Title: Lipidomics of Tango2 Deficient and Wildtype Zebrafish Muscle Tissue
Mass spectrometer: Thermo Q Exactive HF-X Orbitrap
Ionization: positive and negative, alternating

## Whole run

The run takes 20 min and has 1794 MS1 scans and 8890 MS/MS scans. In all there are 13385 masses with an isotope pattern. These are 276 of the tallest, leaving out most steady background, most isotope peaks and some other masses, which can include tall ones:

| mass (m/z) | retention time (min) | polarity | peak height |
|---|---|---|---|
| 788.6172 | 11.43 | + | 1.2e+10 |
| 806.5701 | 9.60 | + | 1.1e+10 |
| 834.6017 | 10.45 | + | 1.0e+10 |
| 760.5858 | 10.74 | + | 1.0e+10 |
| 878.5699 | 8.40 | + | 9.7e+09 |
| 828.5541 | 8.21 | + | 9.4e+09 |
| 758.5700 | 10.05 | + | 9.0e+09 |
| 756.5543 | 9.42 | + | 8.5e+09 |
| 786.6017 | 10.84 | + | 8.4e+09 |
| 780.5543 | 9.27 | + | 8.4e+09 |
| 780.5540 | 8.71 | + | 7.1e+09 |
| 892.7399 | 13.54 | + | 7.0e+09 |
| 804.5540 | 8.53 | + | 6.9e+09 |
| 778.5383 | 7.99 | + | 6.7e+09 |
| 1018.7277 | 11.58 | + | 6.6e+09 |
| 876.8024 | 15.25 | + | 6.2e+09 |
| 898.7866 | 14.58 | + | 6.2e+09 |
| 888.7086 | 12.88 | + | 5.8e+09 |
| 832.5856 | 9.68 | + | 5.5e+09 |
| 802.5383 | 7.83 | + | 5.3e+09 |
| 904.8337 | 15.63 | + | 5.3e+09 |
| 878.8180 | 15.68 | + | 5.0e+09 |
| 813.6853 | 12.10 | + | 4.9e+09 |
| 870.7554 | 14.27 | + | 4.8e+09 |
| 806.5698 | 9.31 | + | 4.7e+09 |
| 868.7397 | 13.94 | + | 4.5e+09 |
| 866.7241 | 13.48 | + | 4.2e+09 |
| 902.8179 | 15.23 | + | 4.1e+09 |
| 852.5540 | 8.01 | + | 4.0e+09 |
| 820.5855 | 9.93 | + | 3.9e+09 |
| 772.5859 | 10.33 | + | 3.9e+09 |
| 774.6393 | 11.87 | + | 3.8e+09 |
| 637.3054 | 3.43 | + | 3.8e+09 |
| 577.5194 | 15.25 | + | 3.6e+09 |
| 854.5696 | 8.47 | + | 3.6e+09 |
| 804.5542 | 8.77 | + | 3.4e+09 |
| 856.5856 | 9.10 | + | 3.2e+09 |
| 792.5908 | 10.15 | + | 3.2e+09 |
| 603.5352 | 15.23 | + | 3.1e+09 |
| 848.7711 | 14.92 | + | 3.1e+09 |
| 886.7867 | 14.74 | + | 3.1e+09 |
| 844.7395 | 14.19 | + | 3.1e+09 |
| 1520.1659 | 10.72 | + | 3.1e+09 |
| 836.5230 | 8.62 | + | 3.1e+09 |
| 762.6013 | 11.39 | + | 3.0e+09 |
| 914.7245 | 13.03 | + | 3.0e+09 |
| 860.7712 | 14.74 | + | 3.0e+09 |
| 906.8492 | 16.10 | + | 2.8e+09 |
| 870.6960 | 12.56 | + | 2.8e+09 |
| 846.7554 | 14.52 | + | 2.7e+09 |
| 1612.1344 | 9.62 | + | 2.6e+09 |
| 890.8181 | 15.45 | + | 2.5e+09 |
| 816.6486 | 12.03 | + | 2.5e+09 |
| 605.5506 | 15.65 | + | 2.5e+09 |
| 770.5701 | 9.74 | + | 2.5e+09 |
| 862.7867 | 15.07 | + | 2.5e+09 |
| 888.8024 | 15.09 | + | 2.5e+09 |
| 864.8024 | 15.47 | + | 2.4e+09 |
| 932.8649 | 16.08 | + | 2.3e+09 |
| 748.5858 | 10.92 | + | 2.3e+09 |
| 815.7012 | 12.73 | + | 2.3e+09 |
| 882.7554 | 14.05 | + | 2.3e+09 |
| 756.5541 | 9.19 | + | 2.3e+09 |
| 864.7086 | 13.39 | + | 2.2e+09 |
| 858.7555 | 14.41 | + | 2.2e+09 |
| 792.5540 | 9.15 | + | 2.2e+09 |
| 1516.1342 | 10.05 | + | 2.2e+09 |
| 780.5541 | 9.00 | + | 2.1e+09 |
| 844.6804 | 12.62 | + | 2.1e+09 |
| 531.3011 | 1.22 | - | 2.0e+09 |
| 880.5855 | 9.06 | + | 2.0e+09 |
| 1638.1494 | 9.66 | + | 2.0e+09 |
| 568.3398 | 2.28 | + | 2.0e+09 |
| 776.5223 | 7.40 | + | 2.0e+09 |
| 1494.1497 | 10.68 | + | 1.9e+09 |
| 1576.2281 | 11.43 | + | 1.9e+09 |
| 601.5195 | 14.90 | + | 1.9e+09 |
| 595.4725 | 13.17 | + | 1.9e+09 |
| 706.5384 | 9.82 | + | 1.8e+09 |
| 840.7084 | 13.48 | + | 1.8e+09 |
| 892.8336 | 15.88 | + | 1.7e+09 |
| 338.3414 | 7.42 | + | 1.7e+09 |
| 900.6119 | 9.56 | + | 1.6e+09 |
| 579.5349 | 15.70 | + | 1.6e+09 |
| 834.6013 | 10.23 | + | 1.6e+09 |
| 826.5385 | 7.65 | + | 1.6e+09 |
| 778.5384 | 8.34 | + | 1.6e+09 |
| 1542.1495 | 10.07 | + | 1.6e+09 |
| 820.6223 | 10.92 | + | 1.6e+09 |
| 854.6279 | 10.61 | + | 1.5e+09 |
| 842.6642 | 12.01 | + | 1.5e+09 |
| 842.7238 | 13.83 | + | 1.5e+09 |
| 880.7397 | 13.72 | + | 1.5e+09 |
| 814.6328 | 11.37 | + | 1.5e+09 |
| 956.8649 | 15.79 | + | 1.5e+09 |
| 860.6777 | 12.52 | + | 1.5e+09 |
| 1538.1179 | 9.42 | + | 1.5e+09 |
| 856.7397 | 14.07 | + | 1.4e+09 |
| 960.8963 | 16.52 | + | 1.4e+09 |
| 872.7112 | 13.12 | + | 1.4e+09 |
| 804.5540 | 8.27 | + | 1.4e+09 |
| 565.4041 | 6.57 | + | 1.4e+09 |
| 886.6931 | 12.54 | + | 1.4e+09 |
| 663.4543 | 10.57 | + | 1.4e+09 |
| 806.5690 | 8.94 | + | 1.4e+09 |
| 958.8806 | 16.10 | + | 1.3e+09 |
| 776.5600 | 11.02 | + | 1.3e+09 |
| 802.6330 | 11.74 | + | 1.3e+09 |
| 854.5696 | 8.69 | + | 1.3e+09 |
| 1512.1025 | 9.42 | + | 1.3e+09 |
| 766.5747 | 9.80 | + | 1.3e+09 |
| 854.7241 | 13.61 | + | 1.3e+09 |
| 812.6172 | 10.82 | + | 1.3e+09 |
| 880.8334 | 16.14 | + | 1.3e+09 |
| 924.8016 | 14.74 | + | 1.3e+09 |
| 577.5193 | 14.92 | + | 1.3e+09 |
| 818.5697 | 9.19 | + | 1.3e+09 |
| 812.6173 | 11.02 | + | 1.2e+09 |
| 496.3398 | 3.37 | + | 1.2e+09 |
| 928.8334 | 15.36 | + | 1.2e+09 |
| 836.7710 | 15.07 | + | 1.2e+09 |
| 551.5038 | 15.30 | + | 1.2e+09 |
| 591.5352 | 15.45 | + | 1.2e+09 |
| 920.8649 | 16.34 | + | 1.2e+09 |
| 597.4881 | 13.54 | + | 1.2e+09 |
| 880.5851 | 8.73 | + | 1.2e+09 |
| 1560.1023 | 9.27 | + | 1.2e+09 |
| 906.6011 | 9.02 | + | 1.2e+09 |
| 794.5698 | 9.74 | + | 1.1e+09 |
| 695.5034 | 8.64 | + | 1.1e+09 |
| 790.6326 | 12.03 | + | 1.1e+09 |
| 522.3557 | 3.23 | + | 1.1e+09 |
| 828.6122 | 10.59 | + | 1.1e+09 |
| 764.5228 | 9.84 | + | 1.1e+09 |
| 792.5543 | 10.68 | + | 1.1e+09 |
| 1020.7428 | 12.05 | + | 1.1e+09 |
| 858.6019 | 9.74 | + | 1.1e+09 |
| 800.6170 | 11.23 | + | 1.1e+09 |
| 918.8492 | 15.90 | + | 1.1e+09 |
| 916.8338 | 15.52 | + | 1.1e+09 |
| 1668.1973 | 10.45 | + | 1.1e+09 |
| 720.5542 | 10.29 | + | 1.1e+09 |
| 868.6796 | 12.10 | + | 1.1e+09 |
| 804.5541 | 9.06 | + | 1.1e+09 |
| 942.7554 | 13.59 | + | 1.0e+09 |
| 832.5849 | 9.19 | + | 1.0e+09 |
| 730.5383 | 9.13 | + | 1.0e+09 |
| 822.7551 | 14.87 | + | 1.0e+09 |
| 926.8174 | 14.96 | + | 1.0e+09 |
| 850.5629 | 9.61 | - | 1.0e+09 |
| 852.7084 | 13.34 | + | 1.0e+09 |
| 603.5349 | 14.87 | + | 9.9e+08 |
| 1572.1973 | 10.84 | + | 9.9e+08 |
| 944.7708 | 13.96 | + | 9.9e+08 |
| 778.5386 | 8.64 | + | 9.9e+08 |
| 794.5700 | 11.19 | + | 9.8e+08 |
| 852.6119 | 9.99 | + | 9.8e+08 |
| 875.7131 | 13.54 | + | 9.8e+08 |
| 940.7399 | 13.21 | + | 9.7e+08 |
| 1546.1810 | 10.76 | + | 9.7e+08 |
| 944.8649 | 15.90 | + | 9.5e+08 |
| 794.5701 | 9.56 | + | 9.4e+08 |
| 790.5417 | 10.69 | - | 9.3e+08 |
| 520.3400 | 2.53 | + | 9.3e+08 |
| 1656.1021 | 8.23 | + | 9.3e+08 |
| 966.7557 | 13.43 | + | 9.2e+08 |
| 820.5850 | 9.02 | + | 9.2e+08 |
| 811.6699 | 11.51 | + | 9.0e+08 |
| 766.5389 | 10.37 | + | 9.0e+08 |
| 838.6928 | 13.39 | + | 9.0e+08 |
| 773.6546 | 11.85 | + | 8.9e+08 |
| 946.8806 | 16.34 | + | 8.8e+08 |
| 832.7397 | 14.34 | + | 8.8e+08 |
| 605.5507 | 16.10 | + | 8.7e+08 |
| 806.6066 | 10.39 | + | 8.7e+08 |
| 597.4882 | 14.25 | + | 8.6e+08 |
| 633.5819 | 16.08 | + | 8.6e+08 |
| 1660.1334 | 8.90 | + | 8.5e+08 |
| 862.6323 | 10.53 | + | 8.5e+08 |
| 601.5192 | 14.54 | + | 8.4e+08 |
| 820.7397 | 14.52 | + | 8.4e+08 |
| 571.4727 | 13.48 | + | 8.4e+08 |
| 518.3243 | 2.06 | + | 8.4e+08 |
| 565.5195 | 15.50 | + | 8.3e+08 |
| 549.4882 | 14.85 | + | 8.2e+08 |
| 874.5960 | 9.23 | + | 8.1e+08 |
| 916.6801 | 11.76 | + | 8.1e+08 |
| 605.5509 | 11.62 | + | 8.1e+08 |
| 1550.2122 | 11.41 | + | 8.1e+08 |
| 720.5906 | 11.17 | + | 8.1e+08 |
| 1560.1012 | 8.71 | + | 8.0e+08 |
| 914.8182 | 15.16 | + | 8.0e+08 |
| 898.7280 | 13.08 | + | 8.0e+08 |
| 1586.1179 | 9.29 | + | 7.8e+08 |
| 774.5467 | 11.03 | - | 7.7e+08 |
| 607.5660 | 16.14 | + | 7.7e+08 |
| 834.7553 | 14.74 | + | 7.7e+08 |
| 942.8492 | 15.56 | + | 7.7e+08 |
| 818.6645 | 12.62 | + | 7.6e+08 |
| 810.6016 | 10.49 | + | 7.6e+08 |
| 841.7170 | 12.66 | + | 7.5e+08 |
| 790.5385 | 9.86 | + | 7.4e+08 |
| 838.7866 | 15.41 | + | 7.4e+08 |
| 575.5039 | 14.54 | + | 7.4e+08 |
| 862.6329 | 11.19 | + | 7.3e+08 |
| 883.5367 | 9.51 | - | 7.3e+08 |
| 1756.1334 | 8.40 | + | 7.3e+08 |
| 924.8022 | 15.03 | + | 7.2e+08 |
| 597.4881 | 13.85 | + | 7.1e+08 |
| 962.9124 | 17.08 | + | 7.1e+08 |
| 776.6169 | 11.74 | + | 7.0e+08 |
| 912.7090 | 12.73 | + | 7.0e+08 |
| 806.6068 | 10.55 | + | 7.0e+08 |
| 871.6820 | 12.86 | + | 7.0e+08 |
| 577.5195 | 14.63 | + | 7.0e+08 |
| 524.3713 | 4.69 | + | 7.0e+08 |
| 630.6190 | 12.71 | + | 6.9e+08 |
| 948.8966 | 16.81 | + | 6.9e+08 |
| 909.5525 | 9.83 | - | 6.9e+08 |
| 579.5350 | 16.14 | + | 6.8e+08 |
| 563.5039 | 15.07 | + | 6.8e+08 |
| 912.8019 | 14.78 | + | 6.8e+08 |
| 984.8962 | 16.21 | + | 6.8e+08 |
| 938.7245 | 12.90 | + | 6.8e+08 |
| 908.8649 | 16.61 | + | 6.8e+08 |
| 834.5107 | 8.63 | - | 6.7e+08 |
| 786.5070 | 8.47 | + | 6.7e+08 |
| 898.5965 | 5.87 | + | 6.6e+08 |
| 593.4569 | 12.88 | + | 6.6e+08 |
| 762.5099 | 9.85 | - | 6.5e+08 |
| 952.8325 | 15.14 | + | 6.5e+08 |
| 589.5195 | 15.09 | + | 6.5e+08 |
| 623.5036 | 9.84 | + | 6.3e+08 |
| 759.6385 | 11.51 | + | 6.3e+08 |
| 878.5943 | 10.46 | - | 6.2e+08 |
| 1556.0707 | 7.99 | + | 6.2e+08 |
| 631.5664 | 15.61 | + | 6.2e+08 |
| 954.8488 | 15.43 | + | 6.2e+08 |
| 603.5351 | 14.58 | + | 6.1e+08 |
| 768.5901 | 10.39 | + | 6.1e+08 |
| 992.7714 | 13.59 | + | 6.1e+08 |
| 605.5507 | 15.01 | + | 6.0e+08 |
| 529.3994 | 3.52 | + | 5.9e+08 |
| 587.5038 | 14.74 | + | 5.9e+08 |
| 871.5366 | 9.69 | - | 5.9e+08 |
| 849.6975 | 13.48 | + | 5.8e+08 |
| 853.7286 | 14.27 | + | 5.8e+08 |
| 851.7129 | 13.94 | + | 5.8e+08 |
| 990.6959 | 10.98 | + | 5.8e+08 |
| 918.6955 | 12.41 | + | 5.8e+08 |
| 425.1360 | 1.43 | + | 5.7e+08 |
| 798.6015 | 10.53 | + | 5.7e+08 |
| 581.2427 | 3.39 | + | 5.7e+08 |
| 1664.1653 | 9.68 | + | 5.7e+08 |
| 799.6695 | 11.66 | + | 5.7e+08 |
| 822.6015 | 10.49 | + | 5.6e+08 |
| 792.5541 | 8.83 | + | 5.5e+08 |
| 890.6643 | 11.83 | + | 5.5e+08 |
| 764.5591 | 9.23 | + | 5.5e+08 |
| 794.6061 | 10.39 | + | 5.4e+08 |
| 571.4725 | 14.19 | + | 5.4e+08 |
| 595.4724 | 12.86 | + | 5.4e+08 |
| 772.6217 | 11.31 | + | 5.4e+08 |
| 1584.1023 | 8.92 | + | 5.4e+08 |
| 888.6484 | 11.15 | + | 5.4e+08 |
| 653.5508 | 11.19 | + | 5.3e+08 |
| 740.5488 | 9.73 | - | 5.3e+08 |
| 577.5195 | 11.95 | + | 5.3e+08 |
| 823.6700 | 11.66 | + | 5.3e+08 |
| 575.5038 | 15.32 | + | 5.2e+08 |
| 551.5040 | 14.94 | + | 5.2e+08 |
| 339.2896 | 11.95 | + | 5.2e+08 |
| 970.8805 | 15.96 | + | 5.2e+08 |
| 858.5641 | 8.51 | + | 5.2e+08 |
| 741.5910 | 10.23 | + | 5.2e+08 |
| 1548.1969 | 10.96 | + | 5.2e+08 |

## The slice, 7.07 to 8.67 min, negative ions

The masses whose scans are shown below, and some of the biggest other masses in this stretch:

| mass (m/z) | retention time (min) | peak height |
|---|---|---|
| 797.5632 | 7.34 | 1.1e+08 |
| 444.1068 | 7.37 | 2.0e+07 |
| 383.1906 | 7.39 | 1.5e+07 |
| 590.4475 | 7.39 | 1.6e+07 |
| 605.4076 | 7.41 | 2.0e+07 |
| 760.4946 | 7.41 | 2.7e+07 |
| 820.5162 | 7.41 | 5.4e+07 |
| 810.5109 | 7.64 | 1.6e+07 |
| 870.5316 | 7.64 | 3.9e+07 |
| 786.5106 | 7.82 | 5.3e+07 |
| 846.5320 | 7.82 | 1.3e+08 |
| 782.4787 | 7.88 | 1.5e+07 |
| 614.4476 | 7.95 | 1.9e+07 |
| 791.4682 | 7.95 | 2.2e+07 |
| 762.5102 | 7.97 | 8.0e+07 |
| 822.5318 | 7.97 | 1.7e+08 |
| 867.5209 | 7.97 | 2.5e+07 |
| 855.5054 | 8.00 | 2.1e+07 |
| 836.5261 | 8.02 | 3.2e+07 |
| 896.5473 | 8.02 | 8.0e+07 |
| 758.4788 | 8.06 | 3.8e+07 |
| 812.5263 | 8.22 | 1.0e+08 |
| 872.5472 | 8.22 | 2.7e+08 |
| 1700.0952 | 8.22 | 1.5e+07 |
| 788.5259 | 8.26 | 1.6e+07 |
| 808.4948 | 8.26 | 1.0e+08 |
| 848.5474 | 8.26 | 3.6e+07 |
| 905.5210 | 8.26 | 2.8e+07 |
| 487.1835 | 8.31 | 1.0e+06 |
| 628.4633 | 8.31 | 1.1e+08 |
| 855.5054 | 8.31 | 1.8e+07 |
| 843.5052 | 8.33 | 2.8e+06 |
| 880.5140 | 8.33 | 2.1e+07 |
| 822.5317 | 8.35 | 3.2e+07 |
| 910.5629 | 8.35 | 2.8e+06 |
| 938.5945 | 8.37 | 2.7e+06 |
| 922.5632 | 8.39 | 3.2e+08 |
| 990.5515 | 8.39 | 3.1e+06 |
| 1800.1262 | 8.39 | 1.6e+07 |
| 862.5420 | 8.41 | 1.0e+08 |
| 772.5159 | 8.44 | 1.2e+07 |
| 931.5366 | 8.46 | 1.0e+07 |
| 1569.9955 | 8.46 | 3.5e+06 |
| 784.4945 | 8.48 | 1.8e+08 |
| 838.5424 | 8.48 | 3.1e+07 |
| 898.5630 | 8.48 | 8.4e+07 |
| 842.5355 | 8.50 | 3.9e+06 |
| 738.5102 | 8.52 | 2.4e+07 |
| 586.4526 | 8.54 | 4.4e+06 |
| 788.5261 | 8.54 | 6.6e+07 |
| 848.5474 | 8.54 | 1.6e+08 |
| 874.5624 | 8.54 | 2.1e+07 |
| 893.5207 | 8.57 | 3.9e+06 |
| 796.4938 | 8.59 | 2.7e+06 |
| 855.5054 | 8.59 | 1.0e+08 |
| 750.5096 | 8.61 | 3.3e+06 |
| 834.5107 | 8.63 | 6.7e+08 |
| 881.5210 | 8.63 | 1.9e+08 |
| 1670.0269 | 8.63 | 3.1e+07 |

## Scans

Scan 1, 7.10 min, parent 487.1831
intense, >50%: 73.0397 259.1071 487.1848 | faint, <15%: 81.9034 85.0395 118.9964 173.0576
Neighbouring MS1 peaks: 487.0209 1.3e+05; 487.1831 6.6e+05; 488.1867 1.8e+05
Fragments with one fitting formula: 173.0576 C6H9N2O4-. Candidate ion formulas, none certain: C22H25F2N8OS-, score 0.12.

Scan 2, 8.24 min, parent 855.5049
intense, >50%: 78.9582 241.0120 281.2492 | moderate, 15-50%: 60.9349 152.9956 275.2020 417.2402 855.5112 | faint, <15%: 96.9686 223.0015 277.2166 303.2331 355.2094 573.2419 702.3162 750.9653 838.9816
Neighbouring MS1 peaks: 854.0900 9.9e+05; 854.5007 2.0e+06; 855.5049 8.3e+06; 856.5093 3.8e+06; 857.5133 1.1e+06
[M-H]- of PI 18:1_18:4, C45H77O13P (rule-based lipid annotation).
Peak formulas, by exact mass:
855.5112 C45H76O13P- (precursor)
355.2094 C26H27O-
303.2331 C20H31O2-
281.2492 C18H33O2-
275.2020 C18H27O2-
241.0120 C6H10O8P-
223.0015 C6H8O7P-
152.9956 C3H6O5P-

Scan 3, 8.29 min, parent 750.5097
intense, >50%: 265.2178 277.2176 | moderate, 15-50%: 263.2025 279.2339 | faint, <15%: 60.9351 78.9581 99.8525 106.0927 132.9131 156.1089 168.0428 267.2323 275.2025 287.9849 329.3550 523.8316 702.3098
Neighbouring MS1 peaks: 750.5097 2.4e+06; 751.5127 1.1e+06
C42H73NO8P-; most likely C42H74NO8P as [M-H]-. No structure assigned. A better scan would help confirm this. Estimated probability 0.86.
Peak formulas, by exact mass:
279.2339 C18H31O2-
277.2176 C18H29O2-
275.2025 C18H27O2-
265.2178 C17H29O2-
263.2025 C17H27O2-

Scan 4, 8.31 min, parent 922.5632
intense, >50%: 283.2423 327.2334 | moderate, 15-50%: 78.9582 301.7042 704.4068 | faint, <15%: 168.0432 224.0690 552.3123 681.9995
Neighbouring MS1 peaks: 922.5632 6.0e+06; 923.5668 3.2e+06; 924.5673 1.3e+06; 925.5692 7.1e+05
Probably PC 44:12, C52H80NO8P, as [M+HCOO]-. Estimated probability 0.84.
Peak formulas, by exact mass:
704.4068 C39H61O9P-•
168.0432 C4H11NO4P-

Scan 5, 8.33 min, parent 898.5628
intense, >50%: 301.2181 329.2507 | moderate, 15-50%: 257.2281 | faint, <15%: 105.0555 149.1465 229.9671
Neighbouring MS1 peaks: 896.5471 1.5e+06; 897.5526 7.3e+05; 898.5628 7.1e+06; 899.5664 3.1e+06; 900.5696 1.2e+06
Ion formula probably C51H81NO10P-. This ion alone may not settle the call. Estimated probability 0.72.
Peak formulas, by exact mass:
329.2507 C22H33O2-
301.2181 C20H29O2-
257.2281 C19H29-
105.0555 C4H9O3-

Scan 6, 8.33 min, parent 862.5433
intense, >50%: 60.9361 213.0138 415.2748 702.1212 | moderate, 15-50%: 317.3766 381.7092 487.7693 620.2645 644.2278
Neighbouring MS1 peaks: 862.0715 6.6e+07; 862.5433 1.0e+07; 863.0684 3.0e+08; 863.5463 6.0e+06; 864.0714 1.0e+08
Ion formula probably C51H77NO8P-. This ion alone may not settle the call. Much of the strong signal is not assigned to this ion. The spectrum may be mixed.

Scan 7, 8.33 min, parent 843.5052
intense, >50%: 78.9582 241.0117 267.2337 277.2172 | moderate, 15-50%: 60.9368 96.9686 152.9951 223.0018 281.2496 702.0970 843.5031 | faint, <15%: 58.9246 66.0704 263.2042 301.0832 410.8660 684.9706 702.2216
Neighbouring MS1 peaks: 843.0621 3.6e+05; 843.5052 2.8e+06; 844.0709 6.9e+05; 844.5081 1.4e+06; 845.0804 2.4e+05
[M-H]- of PI 17:1_18:3, C44H77O13P (rule-based lipid annotation).
Peak formulas, by exact mass:
843.5031 C44H76O13P- (precursor)
281.2496 C18H33O2-
267.2337 C17H31O2-
223.0018 C6H8O7P-

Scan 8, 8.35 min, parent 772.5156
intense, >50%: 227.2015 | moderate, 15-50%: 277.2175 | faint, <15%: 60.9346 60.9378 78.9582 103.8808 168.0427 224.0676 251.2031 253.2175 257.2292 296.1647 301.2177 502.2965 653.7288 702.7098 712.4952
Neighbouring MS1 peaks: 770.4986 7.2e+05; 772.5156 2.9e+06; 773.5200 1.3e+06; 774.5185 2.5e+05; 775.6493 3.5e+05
PC 14:0_18:3, C40H74NO8P, [M+HCOO]-; phosphatidylcholine by its class-specific fragments.
Peak formulas, by exact mass:
712.4952 C39H71NO8P- (loss of C2H4O2)
502.2965 C25H45NO7P-
301.2177 C20H29O2-
277.2175 C18H29O2-
253.2175 C16H29O2-
251.2031 C16H27O2-

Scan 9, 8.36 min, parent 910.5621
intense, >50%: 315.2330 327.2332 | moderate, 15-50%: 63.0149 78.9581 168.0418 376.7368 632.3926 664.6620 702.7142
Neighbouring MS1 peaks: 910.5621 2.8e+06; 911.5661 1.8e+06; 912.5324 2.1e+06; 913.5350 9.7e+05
Ion formula probably C52H81NO10P-.

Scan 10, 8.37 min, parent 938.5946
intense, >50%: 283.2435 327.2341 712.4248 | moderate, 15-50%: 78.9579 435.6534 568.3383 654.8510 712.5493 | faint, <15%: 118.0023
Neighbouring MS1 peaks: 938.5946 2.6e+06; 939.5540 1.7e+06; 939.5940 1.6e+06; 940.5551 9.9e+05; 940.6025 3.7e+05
C54H85NO10P-; most likely C54H86NO10P as [M-H]-. No structure assigned. Estimated probability 0.72.
Peak formulas, by exact mass:
712.4248 C37H63NO10P-
327.2341 C22H31O2-
283.2435 C21H31-

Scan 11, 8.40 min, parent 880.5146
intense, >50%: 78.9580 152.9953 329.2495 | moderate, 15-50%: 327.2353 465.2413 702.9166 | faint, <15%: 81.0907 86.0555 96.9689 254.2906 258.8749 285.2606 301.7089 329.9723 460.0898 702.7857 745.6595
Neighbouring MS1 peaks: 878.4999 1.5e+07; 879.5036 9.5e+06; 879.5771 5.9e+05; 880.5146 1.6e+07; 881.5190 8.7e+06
The ion is C50H75NO10P-.

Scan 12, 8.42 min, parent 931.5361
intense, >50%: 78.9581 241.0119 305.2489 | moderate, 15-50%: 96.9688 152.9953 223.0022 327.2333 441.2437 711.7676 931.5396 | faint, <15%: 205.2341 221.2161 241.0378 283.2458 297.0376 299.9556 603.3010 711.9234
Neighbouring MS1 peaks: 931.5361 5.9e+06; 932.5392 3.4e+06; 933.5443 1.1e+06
Fragments are those of a phosphatidylinositol. Mass fits PI 20:3_22:6, C51H81O13P, as [M-H]-.
Peak formulas, by exact mass:
931.5396 C51H80O13P- (precursor)
305.2489 C20H33O2-
223.0022 C6H8O7P-

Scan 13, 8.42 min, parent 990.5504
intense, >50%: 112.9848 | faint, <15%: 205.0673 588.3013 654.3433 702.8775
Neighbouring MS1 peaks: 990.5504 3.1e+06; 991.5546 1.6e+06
Elutes with scan 4, and together they fit one molecule, C52H80NO8P, as [M+HCOO]- there and [M+HCOO+HCOONa]- here. So this ion is probably C54H82NNaO12P-.

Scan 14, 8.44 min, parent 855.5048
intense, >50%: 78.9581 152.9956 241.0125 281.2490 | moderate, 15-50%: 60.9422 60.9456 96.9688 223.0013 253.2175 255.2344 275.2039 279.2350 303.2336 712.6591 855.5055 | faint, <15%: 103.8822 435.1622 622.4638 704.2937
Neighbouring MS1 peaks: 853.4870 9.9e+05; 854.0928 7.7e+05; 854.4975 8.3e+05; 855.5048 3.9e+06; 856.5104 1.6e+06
Lipid: PI 36:5 (C45H77O13P, [M-H]-).
Peak formulas, by exact mass:
855.5055 C45H76O13P- (precursor)
622.4638 C40H62O5-•
435.1622 C29H23O4-
303.2336 C20H31O2-
281.2490 C18H33O2-
279.2350 C18H31O2-
275.2039 C18H27O2-
255.2344 C16H31O2-
253.2175 C16H29O2-
241.0125 C6H10O8P-
152.9956 C3H6O5P-

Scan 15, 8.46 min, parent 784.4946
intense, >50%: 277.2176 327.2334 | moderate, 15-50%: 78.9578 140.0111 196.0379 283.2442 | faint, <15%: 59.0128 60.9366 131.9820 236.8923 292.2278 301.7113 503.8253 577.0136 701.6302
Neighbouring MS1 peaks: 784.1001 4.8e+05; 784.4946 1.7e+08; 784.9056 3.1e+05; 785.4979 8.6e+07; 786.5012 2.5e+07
Lipid: PE 18:3_22:6 (C45H72NO8P, [M-H]-).
Peak formulas, by exact mass:
283.2442 C21H31-
277.2176 C18H29O2-
196.0379 C5H11NO5P-

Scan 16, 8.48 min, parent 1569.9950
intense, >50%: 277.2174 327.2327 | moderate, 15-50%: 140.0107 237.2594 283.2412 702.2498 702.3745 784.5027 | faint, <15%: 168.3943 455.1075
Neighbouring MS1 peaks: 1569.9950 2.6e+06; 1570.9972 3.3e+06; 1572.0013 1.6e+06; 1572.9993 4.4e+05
Elutes with scan 15, and the two masses fit one molecule, C45H72NO8P, as [M-H]- there and [2M-H]- here. Probably PE 40:9, C45H72NO8P, as [2M-H]-. This ion alone may not settle the call. Estimated probability 0.77.
Peak formulas, by exact mass:
327.2327 C15H36O5P-
283.2412 C16H31N2O2-
277.2174 C18H29O2-
237.2594 C17H33-

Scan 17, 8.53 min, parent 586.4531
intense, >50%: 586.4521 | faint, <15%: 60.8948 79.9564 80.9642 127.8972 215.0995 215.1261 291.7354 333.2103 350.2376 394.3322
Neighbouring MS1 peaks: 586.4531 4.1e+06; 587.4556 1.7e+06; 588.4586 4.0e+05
Ion formula probably C33H64NO5S-.

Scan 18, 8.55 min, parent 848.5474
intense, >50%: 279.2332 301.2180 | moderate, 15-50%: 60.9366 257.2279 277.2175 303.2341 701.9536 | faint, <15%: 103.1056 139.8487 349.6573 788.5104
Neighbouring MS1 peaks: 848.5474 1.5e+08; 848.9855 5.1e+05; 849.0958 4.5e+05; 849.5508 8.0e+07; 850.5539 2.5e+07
C47H79NO10P-; most likely C46H78NO8P as [M+HCOO]-. No structure assigned. Estimated probability 0.94.
Peak formulas, by exact mass:
303.2341 C20H31O2-
301.2180 C20H29O2-
279.2332 C18H31O2-
277.2175 C18H29O2-
257.2279 C19H29-

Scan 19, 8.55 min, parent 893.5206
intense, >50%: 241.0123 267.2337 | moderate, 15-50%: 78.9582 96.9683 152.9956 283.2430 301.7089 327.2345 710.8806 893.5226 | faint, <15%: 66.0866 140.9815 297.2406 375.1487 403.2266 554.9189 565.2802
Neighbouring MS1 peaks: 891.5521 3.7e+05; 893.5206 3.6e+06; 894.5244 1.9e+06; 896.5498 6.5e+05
phosphatidylinositol; PI 17:1_22:6; C48H79O13P; [M-H]-.
Peak formulas, by exact mass:
893.5226 C48H78O13P- (precursor)
565.2802 C26H46O11P-
403.2266 C20H36O6P-
327.2345 C22H31O2-
267.2337 C17H31O2-
241.0123 C6H10O8P-
152.9956 C3H6O5P-

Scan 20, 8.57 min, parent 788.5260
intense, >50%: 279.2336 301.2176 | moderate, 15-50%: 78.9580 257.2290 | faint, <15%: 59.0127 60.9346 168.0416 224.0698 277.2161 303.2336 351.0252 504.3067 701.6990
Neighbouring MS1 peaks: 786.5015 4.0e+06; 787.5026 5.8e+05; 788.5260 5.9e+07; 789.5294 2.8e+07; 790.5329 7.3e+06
C45H75NO8P-; most likely C45H76NO8P as [M-H]-. No structure assigned. Estimated probability 0.98. Class: Glycerophospholipids.
Peak formulas, by exact mass:
303.2336 C20H31O2-
301.2176 C20H29O2-
279.2336 C18H31O2-
257.2290 C19H29-
224.0698 C7H15NO5P-

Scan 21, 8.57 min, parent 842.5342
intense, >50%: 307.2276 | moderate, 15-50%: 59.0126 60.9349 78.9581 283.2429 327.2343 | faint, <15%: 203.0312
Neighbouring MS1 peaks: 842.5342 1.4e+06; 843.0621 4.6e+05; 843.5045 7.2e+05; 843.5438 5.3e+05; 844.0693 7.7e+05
Ion formula probably C48H77NO9P-. This ion alone may not settle the call.

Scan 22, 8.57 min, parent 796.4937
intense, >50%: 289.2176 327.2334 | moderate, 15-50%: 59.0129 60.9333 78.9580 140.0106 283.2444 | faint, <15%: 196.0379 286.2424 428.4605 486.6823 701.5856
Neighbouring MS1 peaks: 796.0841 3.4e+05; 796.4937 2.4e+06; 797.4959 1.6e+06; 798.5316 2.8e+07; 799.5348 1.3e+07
phosphatidylethanolamine; PE 19:4_22:6; C46H72NO8P; [M-H]-.
Peak formulas, by exact mass:
289.2176 C19H29O2-
283.2444 C21H31-
196.0379 C9H8O5-•

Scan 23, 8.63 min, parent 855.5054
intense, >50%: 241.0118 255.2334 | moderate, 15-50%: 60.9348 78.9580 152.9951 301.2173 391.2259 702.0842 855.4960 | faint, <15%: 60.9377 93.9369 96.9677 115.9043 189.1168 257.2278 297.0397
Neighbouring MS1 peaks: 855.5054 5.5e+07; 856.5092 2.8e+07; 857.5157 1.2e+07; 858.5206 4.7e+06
The fragments point to phosphatidylinositol: PI 16:0_20:5, C45H77O13P, [M-H]-.
Peak formulas, by exact mass:
391.2259 C19H36O6P-
297.0397 C9H14O9P-
257.2278 C19H29-
255.2334 C16H31O2-

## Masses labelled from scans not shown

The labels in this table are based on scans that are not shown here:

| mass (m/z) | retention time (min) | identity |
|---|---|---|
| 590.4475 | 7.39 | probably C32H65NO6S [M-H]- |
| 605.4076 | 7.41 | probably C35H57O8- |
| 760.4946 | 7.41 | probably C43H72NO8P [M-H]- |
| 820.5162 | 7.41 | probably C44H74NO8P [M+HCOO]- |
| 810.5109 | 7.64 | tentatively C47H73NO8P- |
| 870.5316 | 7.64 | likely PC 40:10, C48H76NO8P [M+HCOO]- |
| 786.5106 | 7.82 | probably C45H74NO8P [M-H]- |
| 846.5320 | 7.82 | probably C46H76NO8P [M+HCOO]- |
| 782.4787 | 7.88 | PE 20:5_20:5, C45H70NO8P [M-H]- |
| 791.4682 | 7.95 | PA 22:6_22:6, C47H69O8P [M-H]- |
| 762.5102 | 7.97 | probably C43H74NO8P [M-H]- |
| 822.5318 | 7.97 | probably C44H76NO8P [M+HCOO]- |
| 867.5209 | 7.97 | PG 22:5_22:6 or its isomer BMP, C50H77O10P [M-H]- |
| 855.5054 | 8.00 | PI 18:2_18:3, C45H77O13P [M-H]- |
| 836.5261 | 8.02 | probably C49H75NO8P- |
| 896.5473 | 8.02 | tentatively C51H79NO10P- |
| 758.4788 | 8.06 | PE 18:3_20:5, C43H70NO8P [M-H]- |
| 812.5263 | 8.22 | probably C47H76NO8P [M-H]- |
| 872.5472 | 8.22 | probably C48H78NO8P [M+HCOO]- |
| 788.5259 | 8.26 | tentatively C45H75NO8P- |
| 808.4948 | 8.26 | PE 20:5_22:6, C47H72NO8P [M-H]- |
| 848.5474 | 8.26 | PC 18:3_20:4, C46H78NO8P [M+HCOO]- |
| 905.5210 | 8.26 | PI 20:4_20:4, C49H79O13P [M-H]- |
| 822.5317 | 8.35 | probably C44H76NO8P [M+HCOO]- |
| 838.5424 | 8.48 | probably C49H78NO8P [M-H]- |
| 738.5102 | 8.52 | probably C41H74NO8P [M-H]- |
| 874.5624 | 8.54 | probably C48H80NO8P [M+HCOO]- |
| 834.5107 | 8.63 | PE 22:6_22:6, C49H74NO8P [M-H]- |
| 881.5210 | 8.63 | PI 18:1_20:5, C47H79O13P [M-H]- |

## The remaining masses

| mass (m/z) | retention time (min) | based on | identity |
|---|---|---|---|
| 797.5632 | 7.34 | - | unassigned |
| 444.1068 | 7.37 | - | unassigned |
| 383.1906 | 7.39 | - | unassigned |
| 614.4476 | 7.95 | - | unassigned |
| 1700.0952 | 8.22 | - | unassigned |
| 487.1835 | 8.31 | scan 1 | unassigned |
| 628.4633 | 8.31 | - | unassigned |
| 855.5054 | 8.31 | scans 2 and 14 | PI 18:1_18:4, C45H77O13P [M-H]- |
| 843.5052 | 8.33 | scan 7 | PI 17:1_18:3, C44H77O13P [M-H]- |
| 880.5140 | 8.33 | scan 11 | probably C50H75NO10P- |
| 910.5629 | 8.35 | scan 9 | tentatively C52H81NO10P- |
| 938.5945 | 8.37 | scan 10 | probably C54H86NO10P [M-H]- |
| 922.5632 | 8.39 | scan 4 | likely PC 44:12, C52H80NO8P [M+HCOO]- |
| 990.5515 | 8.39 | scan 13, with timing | probably [M+HCOO+HCOONa]- of the molecule that gives 922.5632 (likely PC 44:12) |
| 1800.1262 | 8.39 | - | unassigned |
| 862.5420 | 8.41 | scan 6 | tentatively C51H77NO8P- (the spectrum may be mixed) |
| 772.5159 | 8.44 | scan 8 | PC 14:0_18:3, C40H74NO8P [M+HCOO]- |
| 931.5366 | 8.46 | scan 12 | PI 20:3_22:6, C51H81O13P [M-H]- |
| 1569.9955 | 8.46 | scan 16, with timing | probably [2M-H]- of the molecule that gives 784.4945 (PE 18:3_22:6) |
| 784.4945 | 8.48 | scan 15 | PE 18:3_22:6, C45H72NO8P [M-H]- |
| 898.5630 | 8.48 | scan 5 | tentatively C51H81NO10P- |
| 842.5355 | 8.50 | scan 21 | tentatively C48H77NO9P- |
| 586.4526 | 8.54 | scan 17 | tentatively C33H64NO5S- |
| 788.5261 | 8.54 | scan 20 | probably C45H76NO8P [M-H]- |
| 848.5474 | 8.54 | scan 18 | probably C46H78NO8P [M+HCOO]- |
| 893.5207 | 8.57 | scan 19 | PI 17:1_22:6, C48H79O13P [M-H]- |
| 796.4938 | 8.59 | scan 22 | PE 19:4_22:6, C46H72NO8P [M-H]- |
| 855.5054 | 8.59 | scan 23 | PI 16:0_20:5, C45H77O13P [M-H]- |
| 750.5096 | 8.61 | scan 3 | probably C42H74NO8P [M-H]- |
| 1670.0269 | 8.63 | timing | probably [2M-H]- of the molecule that gives 834.5107 (PE 22:6_22:6) |

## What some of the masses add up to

- At 8.39 min, 2 masses probably come from one molecule, likely PC 44:12 (C52H80NO8P): 922.5632 [M+HCOO]- and 990.5515 [M+HCOO+HCOONa]-.
- At 8.48 min, 2 masses probably come from one molecule, PE 18:3_22:6 (C45H72NO8P): 784.4945 [M-H]- and 1569.9955 [2M-H]-.
- At 8.63 min, 2 masses probably come from one molecule, PE 22:6_22:6 (C49H74NO8P): 834.5107 [M-H]- and 1670.0269 [2M-H]-.